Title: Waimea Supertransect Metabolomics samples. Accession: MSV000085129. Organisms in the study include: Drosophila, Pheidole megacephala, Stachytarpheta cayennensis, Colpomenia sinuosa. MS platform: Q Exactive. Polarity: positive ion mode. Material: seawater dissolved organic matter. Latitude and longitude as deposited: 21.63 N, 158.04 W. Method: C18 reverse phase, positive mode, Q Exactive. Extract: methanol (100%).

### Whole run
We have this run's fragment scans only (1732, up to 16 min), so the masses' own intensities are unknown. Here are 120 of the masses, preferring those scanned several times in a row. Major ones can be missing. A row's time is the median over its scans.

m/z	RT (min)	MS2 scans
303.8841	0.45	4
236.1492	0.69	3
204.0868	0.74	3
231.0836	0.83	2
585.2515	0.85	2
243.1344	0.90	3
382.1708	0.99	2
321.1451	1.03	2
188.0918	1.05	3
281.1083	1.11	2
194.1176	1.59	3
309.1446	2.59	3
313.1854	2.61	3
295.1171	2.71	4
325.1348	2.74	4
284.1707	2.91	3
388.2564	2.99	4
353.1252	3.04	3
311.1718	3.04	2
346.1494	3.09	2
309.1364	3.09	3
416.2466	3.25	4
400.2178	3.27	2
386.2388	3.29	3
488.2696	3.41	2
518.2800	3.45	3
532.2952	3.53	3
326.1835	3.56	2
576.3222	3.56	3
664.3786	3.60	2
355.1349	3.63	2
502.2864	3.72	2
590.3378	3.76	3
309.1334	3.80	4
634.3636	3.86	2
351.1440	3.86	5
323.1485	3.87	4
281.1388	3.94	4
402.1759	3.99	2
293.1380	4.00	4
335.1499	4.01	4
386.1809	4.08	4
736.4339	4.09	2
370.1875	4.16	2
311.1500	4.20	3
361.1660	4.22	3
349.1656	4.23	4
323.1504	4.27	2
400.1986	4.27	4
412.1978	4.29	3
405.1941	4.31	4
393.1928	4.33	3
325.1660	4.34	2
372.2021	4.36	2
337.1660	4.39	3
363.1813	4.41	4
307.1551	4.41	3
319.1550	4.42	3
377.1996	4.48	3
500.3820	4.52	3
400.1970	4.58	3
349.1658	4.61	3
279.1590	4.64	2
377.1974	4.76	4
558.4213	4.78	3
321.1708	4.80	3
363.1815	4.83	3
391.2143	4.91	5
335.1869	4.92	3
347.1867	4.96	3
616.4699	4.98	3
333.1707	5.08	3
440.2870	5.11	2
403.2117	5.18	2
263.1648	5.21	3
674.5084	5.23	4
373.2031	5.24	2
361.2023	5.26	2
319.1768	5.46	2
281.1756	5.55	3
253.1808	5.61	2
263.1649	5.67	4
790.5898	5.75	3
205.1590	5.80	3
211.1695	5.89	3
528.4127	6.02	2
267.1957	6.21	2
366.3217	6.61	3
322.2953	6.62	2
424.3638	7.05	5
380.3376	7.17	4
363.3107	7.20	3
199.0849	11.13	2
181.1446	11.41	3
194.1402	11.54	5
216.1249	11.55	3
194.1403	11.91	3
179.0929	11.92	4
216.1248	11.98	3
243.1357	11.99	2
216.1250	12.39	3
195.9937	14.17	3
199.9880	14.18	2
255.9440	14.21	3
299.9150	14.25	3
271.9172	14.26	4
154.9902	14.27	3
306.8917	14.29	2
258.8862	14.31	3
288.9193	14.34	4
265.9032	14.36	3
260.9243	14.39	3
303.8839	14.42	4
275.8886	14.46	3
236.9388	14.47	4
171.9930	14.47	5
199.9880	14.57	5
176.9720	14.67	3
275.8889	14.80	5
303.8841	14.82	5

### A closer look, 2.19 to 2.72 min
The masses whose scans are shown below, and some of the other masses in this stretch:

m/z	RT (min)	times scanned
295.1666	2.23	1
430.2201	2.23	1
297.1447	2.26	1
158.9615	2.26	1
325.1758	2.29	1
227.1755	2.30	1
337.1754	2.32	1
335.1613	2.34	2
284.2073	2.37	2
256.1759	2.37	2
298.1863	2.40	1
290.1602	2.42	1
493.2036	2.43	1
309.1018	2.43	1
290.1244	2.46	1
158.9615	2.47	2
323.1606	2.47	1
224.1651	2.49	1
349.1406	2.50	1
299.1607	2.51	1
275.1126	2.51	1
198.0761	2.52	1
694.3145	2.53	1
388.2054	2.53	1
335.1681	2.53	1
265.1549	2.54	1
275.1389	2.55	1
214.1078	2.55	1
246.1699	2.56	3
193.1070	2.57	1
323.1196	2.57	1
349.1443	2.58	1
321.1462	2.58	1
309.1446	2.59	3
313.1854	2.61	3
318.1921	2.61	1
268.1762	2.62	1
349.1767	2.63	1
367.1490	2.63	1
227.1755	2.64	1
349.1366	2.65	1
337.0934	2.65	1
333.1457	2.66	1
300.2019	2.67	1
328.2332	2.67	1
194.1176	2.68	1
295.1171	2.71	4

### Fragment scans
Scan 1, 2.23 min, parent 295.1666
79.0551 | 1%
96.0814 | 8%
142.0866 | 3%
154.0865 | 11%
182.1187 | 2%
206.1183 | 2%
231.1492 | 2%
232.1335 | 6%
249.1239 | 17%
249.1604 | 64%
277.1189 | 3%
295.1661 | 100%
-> The ion is C15H23N2O4+. (p = 0.98).
Annotated peaks:
  96.0814: C6H10N+
  142.0866: C7H12NO2+
  154.0865: C8H12NO2+
  232.1335: C14H18NO2+ (CH5NO2 lost)
  249.1239: C13H17N2O3+ (C2H6O lost)
  249.1604: C14H21N2O2+ (CH2O2 lost)
  295.1661: C15H23N2O4+ (precursor)
Chance of each structure for C15H22N2O4 [M+H]+:
  NCCCCC(NC(Cc1ccccc1)C(=O)O)C(=O)O, p=8%
  2-(6-aminohexanoylamino)-3-(4-hydroxyphenyl)propanoic acid, NCCCCCC(=O)NC(Cc1ccc(O)cc1)C(=O)O, p=7%
  NC(CCCCNC(Cc1ccccc1)C(=O)O)C(=O)O, p=6%
  something else, p=79%

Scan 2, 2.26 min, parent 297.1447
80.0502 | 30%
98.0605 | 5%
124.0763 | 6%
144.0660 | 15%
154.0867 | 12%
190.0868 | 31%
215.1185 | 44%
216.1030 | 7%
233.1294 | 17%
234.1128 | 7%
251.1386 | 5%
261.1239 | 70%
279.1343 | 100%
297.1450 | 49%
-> Likely formula C14H20N2O5 ([M+H]+, ion C14H21N2O5+). (p = 0.83).
Annotated peaks:
  80.0502: C5H6N+
  98.0605: C5H8NO+
  124.0763: C7H10NO+
  144.0660: C6H10NO3+
  154.0867: C8H12NO2+
  190.0868: C11H12NO2+
  215.1185: C13H15N2O+
  216.1030: C13H14NO2+
  233.1294: C13H17N2O2+ (CH2O2 + H2O lost)
  234.1128: C13H16NO3+ (CH5NO2 lost)
  261.1239: C14H17N2O3+ (2 H2O lost)
  279.1343: C14H19N2O4+ (H2O lost)
  297.1450: C14H21N2O5+ (precursor)

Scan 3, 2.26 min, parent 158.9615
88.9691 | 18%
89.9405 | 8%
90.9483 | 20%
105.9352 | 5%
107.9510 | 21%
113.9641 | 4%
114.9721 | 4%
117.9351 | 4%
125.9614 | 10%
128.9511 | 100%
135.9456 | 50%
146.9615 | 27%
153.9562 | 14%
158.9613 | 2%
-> Reads as salt cluster ion. (p = 0.80)

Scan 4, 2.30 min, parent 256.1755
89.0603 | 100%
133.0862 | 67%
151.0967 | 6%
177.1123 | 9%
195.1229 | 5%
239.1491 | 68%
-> pentaethylene glycol, OCCOCCOCCOCCOCCO; C10H22O6, [M+NH4]+. No standard was run. (p = 0.91). Likely class: Organooxygen compounds.
Annotated peaks:
  89.0603: C4H9O2+
  133.0862: C6H13O3+
  151.0967: C6H15O4+
  177.1123: C8H17O4+
  195.1229: C8H19O5+ (C2H7NO lost)
  239.1491: C10H23O6+ (NH3 lost)
Chance of each structure for C10H22O6 [M+NH4]+:
  pentaethylene glycol, OCCOCCOCCOCCOCCO, p=91%
  something else, p=9%

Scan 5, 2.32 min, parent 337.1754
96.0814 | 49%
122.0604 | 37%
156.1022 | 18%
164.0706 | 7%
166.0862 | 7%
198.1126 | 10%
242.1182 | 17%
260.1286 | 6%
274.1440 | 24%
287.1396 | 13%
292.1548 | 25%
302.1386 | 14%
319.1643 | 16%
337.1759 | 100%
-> Ion formula probably C17H25N2O5+. (p = 0.79).
Annotated peaks:
  96.0814: C6H10N+
  122.0604: C7H8NO+
  156.1022: C8H14NO2+
  164.0706: C9H10NO2+
  166.0862: C9H12NO2+
  198.1126: C10H16NO3+
  242.1182: C15H16NO2+
  260.1286: C15H18NO3+ (C2H7NO2 lost)
  274.1440: C16H20NO3+ (CH5NO2 lost)
  287.1396: C16H19N2O3+
  292.1548: C16H22NO4+ (CH3NO lost)
  302.1386: C17H20NO4+ (H2O + NH3 lost)
  337.1759: C17H25N2O5+ (precursor)

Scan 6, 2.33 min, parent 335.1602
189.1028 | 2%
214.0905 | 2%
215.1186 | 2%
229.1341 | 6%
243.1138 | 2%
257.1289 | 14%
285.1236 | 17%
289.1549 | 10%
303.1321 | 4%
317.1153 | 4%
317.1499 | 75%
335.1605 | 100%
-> Likely formula C17H22N2O5 ([M+H]+, ion C17H23N2O5+). (p = 0.87).
Annotated peaks:
  229.1341: C14H17N2O+
  257.1289: C15H17N2O2+ (C2H6O3 lost)
  285.1236: C16H17N2O3+
  289.1549: C16H21N2O3+ (CH2O2 lost)
  317.1499: C17H21N2O4+ (H2O lost)
  335.1605: C17H23N2O5+ (precursor)

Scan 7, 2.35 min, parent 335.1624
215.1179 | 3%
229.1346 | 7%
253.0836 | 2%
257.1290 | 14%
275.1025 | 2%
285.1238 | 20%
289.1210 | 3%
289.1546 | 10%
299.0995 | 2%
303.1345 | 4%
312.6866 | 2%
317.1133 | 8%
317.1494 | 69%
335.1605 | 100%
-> Likely formula C17H22N2O5 ([M+H]+, ion C17H23N2O5+). (p = 0.84).
Annotated peaks:
  229.1346: C14H17N2O+
  257.1290: C15H17N2O2+ (C2H6O3 lost)
  285.1238: C16H17N2O3+
  289.1546: C16H21N2O3+ (CH2O2 lost)
  303.1345: C16H19N2O4+ (CH4O lost)
  317.1494: C17H21N2O4+ (H2O lost)
  335.1605: C17H23N2O5+ (precursor)

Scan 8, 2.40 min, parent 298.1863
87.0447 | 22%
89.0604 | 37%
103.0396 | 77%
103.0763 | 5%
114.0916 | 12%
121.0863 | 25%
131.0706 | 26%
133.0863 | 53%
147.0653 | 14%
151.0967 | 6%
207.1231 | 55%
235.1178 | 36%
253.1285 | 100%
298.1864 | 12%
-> The ion is C12H28NO7+. (p = 1.00). Likely class: Carboxylic acids and derivatives.
Annotated peaks:
  87.0447: C4H7O2+
  89.0604: C4H9O2+
  103.0396: C4H7O3+
  103.0763: C5H11O2+
  121.0863: C5H13O3+
  131.0706: C6H11O3+
  133.0863: C6H13O3+
  147.0653: C6H11O4+
  151.0967: C6H15O4+
  207.1231: C9H19O5+ (C3H9NO2 lost)
  235.1178: C10H19O6+
  253.1285: C10H21O7+ (C2H7N lost)
  298.1864: C12H28NO7+ (precursor)

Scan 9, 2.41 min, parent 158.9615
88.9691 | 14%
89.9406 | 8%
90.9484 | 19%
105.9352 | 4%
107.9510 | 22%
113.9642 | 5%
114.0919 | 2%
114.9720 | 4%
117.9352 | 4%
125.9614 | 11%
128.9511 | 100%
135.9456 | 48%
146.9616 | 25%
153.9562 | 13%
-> Reads as salt cluster ion. (p = 0.80)

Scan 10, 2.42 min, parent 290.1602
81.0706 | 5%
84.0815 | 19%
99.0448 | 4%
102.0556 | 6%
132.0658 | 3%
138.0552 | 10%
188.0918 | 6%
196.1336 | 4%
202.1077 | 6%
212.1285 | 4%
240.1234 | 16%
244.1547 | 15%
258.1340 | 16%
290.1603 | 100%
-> Likely formula C13H23NO6 ([M+H]+, ion C13H24NO6+). (p = 0.88).
Annotated peaks:
  81.0706: C6H9+
  84.0815: C5H10N+
  99.0448: C5H7O2+
  102.0556: C4H8NO2+
  132.0658: C5H10NO3+
  138.0552: C7H8NO2+
  188.0918: C8H14NO4+
  196.1336: C11H18NO2+ (C2H6O4 lost)
  202.1077: C9H16NO4+ (C4H8O2 lost)
  212.1285: C11H18NO3+ (C2H6O3 lost)
  240.1234: C12H18NO4+
  244.1547: C12H22NO4+ (CH2O2 lost)
  258.1340: C12H20NO5+ (CH4O lost)
  290.1603: C13H24NO6+ (precursor)

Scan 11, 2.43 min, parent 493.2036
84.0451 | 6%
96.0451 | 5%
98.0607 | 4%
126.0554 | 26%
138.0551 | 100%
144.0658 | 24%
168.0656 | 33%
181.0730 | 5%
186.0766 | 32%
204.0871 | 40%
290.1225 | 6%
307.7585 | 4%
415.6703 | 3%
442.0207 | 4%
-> Likely formula C20H32N2O12 ([M+H]+, ion C20H33N2O12+). (p = 0.93).
Annotated peaks:
  84.0451: C4H6NO+
  96.0451: C5H6NO+
  126.0554: C6H8NO2+
  138.0551: C7H8NO2+
  144.0658: C6H10NO3+
  168.0656: C8H10NO3+
  186.0766: C8H12NO4+
  204.0871: C8H14NO5+

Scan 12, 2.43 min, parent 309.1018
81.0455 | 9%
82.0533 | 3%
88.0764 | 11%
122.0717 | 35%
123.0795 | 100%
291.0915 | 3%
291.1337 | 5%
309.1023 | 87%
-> Ion formula probably C13H17N4O3S+. (p = 0.66).
Annotated peaks:
  81.0455: C4H5N2+
  88.0764: C4H10NO+
  122.0717: C6H8N3+
  123.0795: C6H9N3+•
  309.1023: C13H17N4O3S+ (precursor)
Chance of each structure:
  cycotiamine, CC(=C1CCOC(=O)S1)N(C=O)Cc1cnc(C)nc1N as [M+H]+, p=30%
  Cc1ncc(C[n+]2csc(CCOC(=O)O)c2C)c(N)n1 as [M]+ (in silico), p=6%
  something else, p=64%

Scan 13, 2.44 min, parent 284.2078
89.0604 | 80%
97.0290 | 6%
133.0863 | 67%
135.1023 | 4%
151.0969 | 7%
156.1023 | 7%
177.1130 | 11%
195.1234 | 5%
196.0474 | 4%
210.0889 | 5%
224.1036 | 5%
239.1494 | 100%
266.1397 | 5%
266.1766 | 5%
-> [M+NH4]+ of C12H26O6; best candidate, uncertain: 3,6,9,12,15-Pentaoxaheptadecan-1-ol, CCOCCOCCOCCOCCOCCO. (p = 0.53). Likely class: Organooxygen compounds.
Annotated peaks:
  89.0604: C4H9O2+
  97.0290: C5H5O2+
  133.0863: C6H13O3+
  135.1023: C6H15O3+
  151.0969: C6H15O4+
  156.1023: C8H14NO2+
  195.1234: C8H19O5+ (C4H11NO lost)
  239.1494: C10H23O6+ (C2H7N lost)
Chance of each structure for C12H26O6 [M+NH4]+:
  3,6,9,12,15-Pentaoxaheptadecan-1-ol, CCOCCOCCOCCOCCOCCO, p=53%
  something else, p=47%

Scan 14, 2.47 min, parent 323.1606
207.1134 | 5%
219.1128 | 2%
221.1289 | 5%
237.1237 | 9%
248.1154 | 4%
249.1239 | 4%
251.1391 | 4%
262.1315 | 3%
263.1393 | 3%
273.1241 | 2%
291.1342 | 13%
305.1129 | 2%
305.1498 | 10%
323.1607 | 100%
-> Ion formula probably C16H23N2O5+. (p = 0.65).
Annotated peaks:
  207.1134: C11H15N2O2+
  219.1128: C12H15N2O2+
  221.1289: C12H17N2O2+
  237.1237: C12H17N2O3+ (C4H6O2 lost)
  248.1154: C13H16N2O3+•
  249.1239: C13H17N2O3+ (C3H6O2 lost)
  251.1391: C13H19N2O3+ (C3H4O2 lost)
  262.1315: C14H18N2O3+•
  263.1393: C14H19N2O3+ (C2H4O2 lost)
  273.1241: C15H17N2O3+
  291.1342: C15H19N2O4+ (CH4O lost)
  305.1498: C16H21N2O4+ (H2O lost)
  323.1607: C16H23N2O5+ (precursor)

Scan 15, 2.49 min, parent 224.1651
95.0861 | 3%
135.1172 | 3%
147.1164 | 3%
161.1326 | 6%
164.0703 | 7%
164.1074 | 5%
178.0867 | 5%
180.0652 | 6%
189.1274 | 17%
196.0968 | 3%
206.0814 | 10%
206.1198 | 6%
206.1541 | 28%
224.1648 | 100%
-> The ion is C13H22NO2+. (p = 0.99).
Annotated peaks:
  95.0861: C7H11+
  135.1172: C10H15+ (C3H7NO2 lost)
  161.1326: C12H17+ (CH5NO2 lost)
  164.1074: C10H14NO+ (C3H8O lost)
  189.1274: C13H17O+ (H2O + NH3 lost)
  206.1541: C13H20NO+ (H2O lost)
  224.1648: C13H22NO2+ (precursor)

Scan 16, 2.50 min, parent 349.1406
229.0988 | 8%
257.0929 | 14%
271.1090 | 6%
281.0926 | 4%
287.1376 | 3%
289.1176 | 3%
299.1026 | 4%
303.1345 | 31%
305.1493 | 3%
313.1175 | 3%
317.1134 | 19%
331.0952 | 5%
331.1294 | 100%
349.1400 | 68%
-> Likely formula C17H20N2O6 ([M+H]+, ion C17H21N2O6+). (p = 0.91).
Annotated peaks:
  229.0988: C13H13N2O2+
  257.0929: C14H13N2O3+ (C3H8O3 lost)
  271.1090: C15H15N2O3+ (C2H6O3 lost)
  299.1026: C16H15N2O4+
  303.1345: C16H19N2O4+ (CH2O2 lost)
  317.1134: C16H17N2O5+ (CH4O lost)
  331.1294: C17H19N2O5+ (H2O lost)
  349.1400: C17H21N2O6+ (precursor)

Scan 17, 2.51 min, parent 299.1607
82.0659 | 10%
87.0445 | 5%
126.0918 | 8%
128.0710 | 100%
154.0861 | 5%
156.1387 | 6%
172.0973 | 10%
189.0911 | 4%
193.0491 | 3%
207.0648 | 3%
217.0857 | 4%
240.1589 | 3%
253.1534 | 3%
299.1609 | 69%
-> The ion is C14H23N2O5+. (p = 0.93). Likely class: Carboxylic acids and derivatives.
Annotated peaks:
  82.0659: C5H8N+
  87.0445: C4H7O2+
  126.0918: C7H12NO+
  128.0710: C6H10NO2+
  154.0861: C8H12NO2+
  156.1387: C9H18NO+
  172.0973: C8H14NO3+
  299.1609: C14H23N2O5+ (precursor)

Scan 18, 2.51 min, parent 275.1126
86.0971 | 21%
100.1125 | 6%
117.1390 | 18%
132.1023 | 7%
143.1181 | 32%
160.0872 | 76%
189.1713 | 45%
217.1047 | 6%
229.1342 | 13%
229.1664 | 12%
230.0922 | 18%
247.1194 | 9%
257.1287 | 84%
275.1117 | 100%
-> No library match. No formula scored well. Precursor loses CO to 247.1194, CH3NO to 230.0922. By mass alone: 160.0872 C9H10N3+, 100.1125 C6H14N+, 86.0971 C5H12N+.

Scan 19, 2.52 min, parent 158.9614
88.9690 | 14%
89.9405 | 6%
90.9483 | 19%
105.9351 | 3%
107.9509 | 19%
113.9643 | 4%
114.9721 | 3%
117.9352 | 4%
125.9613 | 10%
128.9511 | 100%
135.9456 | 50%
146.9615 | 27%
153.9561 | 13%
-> Reads as salt cluster ion. (p = 0.80)

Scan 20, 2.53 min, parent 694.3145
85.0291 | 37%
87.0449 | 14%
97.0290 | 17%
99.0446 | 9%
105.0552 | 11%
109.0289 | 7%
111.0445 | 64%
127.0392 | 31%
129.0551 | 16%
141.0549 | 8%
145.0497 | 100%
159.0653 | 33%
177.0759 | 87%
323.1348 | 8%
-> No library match. No formula scored well. By mass alone: 129.0551 C6H9O3+, 111.0445 C6H7O2+, 109.0289 C6H5O2+, 105.0552 C4H9O3+, 99.0446 C5H7O2+, 97.0290 C5H5O2+, 87.0449 C4H7O2+, 85.0291 C4H5O2+.

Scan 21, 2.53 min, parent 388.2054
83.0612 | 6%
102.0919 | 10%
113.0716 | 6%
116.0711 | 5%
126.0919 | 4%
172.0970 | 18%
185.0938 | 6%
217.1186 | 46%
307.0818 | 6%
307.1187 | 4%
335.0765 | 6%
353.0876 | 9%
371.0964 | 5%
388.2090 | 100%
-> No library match. No formula scored well. By mass alone: 126.0919 C7H12NO+, 116.0711 C5H10NO2+, 113.0716 C5H9N2O+, 102.0919 C5H12NO+, 83.0612 C4H7N2+.

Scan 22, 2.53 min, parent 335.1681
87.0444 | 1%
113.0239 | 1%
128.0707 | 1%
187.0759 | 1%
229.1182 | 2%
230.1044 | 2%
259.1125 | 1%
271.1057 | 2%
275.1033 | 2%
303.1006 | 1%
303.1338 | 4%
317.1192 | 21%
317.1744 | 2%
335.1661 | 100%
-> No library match. No formula scored well. By mass alone: 113.0239 C5H5O3+, 87.0444 C4H7O2+.

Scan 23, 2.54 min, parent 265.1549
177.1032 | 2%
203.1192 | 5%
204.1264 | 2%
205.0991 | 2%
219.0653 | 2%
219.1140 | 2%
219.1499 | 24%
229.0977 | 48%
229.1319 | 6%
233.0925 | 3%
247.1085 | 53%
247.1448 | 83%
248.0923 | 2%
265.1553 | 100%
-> The ion is C14H21N2O3+. (p = 0.99).
Annotated peaks:
  203.1192: C12H15N2O+ (C2H6O2 lost)
  219.1499: C13H19N2O+ (CH2O2 lost)
  247.1448: C14H19N2O2+ (H2O lost)
  265.1553: C14H21N2O3+ (precursor)

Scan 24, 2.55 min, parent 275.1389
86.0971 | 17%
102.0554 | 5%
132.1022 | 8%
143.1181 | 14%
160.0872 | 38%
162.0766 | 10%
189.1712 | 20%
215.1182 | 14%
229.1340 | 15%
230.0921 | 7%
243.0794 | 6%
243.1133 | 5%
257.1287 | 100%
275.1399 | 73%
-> The ion is C15H19N2O3+. (p = 1.00).
Annotated peaks:
  86.0971: C5H12N+
  102.0554: C4H8NO2+
  132.1022: C6H14NO2+
  143.1181: C7H15N2O+
  215.1182: C13H15N2O+ (C2H4O2 lost)
  229.1340: C14H17N2O+ (CH2O2 lost)
  243.1133: C14H15N2O2+ (CH4O lost)
  257.1287: C15H17N2O2+ (H2O lost)
  275.1399: C15H19N2O3+ (precursor)

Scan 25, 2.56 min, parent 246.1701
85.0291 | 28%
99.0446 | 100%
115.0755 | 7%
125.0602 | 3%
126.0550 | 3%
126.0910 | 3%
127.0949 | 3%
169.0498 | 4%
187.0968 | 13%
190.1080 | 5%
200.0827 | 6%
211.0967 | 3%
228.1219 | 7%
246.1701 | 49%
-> The ion is C12H24NO4+. (p = 1.00). Likely class: Fatty Acyls.
Annotated peaks:
  85.0291: C4H5O2+
  99.0446: C5H7O2+
  115.0755: C6H11O2+
  187.0968: C9H15O4+ (C3H9N lost)
  190.1080: C8H16NO4+ (C4H8 lost)
  246.1701: C12H24NO4+ (precursor)

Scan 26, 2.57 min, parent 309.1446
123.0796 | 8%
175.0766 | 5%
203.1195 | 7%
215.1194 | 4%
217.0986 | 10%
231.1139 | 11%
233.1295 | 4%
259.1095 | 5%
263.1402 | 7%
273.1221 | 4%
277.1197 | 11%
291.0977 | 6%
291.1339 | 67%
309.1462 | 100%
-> Likely formula C15H20N2O5 ([M+H]+, ion C15H21N2O5+). (p = 0.87).
Annotated peaks:
  175.0766: C11H11O2+
  203.1195: C12H15N2O+
  215.1194: C13H15N2O+ (C2H6O4 lost)
  217.0986: C12H13N2O2+ (C3H8O3 lost)
  231.1139: C13H15N2O2+ (C2H6O3 lost)
  233.1295: C13H17N2O2+ (C2H4O3 lost)
  259.1095: C14H15N2O3+
  263.1402: C14H19N2O3+ (CH2O2 lost)
  277.1197: C14H17N2O4+ (CH4O lost)
  291.1339: C15H19N2O4+ (H2O lost)
  309.1462: C15H21N2O5+ (precursor)

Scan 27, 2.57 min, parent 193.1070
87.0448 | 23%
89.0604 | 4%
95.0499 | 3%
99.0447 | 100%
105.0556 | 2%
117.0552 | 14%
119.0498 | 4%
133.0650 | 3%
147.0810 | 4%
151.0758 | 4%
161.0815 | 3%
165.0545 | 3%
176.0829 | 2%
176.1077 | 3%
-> Likely formula C8H16O5 ([M+H]+, ion C8H17O5+). (p = 0.77).
Annotated peaks:
  87.0448: C4H7O2+
  99.0447: C5H7O2+
  117.0552: C5H9O3+ (C3H8O2 lost)

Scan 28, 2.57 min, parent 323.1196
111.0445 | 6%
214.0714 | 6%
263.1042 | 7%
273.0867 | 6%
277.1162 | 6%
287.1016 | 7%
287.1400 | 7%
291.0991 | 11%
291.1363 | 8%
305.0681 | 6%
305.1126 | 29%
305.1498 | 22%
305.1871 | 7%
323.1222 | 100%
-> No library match. No formula scored well. Precursor loses CH2O2 to 277.1162. By mass alone: 111.0445 C6H7O2+.

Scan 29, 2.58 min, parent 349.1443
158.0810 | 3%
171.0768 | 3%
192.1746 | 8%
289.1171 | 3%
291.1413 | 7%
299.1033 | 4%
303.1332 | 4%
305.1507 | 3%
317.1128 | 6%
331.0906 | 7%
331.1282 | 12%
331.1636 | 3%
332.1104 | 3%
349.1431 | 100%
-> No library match. No formula scored well. By mass alone: 171.0768 C7H11N2O3+.

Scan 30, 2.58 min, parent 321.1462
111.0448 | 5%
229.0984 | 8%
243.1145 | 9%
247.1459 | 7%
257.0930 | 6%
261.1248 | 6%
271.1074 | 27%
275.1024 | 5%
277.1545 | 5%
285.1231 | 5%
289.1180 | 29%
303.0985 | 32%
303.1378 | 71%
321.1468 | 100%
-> The ion is C16H21N2O5+.

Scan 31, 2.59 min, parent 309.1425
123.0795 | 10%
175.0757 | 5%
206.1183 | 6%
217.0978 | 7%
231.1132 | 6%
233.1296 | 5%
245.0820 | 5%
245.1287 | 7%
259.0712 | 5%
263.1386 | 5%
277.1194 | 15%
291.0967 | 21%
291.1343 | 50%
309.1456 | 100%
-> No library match. No formula scored well. Precursor loses CH2O2 to 263.1386.

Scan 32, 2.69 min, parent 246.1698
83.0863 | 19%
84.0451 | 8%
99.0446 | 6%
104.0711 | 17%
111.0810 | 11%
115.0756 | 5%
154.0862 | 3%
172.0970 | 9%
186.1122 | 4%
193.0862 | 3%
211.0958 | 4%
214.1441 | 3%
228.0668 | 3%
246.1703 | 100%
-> Ion formula probably C12H24NO4+. (p = 0.89).
Annotated peaks:
  83.0863: C6H11+
  84.0451: C4H6NO+
  99.0446: C5H7O2+
  104.0711: C4H10NO2+
  111.0810: C7H11O+
  115.0756: C6H11O2+
  172.0970: C8H14NO3+ (C4H10O lost)
  214.1441: C11H20NO3+ (CH4O lost)
  246.1703: C12H24NO4+ (precursor)

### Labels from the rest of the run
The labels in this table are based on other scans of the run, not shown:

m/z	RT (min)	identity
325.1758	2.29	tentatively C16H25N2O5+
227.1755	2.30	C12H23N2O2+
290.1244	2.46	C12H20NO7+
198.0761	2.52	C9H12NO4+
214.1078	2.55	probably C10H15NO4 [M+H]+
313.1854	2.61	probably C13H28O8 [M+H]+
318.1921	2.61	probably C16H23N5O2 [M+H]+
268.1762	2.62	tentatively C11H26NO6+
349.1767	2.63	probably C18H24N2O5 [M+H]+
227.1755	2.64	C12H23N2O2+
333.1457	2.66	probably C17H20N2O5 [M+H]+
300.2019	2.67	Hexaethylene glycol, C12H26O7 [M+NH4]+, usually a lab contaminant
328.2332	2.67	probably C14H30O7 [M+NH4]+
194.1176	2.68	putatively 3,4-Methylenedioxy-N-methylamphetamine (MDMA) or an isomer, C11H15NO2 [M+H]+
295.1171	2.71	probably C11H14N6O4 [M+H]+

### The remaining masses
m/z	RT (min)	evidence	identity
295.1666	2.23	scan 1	C15H23N2O4+
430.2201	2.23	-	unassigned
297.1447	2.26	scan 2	probably C14H20N2O5 [M+H]+
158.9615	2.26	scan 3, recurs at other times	probably a salt cluster ion (perhaps background, or a peak's tail)
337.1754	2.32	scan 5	tentatively C17H25N2O5+
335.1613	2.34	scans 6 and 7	probably C17H22N2O5 [M+H]+
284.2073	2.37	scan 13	tentatively 3,6,9,12,15-Pentaoxaheptadecan-1-ol, C12H26O6 [M+NH4]+, usually a lab contaminant
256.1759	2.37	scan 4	pentaethylene glycol, C10H22O6 [M+NH4]+, usually a lab contaminant
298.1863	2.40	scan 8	C12H28NO7+
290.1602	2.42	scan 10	probably C13H23NO6 [M+H]+
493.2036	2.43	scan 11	probably C20H32N2O12 [M+H]+
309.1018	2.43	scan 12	tentatively C13H17N4O3S+
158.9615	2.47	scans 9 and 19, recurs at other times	probably a salt cluster ion (perhaps background, or a peak's tail)
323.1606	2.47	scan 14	tentatively C16H23N2O5+
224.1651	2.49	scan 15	C13H22NO2+
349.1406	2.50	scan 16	probably C17H20N2O6 [M+H]+
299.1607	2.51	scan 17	C14H23N2O5+
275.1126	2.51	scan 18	unassigned
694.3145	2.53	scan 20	unassigned
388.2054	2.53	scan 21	unassigned
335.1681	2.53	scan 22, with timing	probably [M+Na]+ of the molecule that gives 313.1854 (C13H28O8)
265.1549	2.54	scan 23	C14H21N2O3+
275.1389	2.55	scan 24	C15H19N2O3+
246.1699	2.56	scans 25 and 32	C12H24NO4+
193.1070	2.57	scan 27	probably C8H16O5 [M+H]+
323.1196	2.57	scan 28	unassigned
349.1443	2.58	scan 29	unassigned
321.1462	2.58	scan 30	probably C16H21N2O5+
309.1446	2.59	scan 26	probably C15H20N2O5 [M+H]+
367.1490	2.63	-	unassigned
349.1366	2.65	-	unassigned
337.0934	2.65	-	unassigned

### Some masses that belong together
- At 2.61 min, 2 masses probably come from one molecule, C13H28O8: 313.1854 [M+H]+ and 335.1681 [M+Na]+.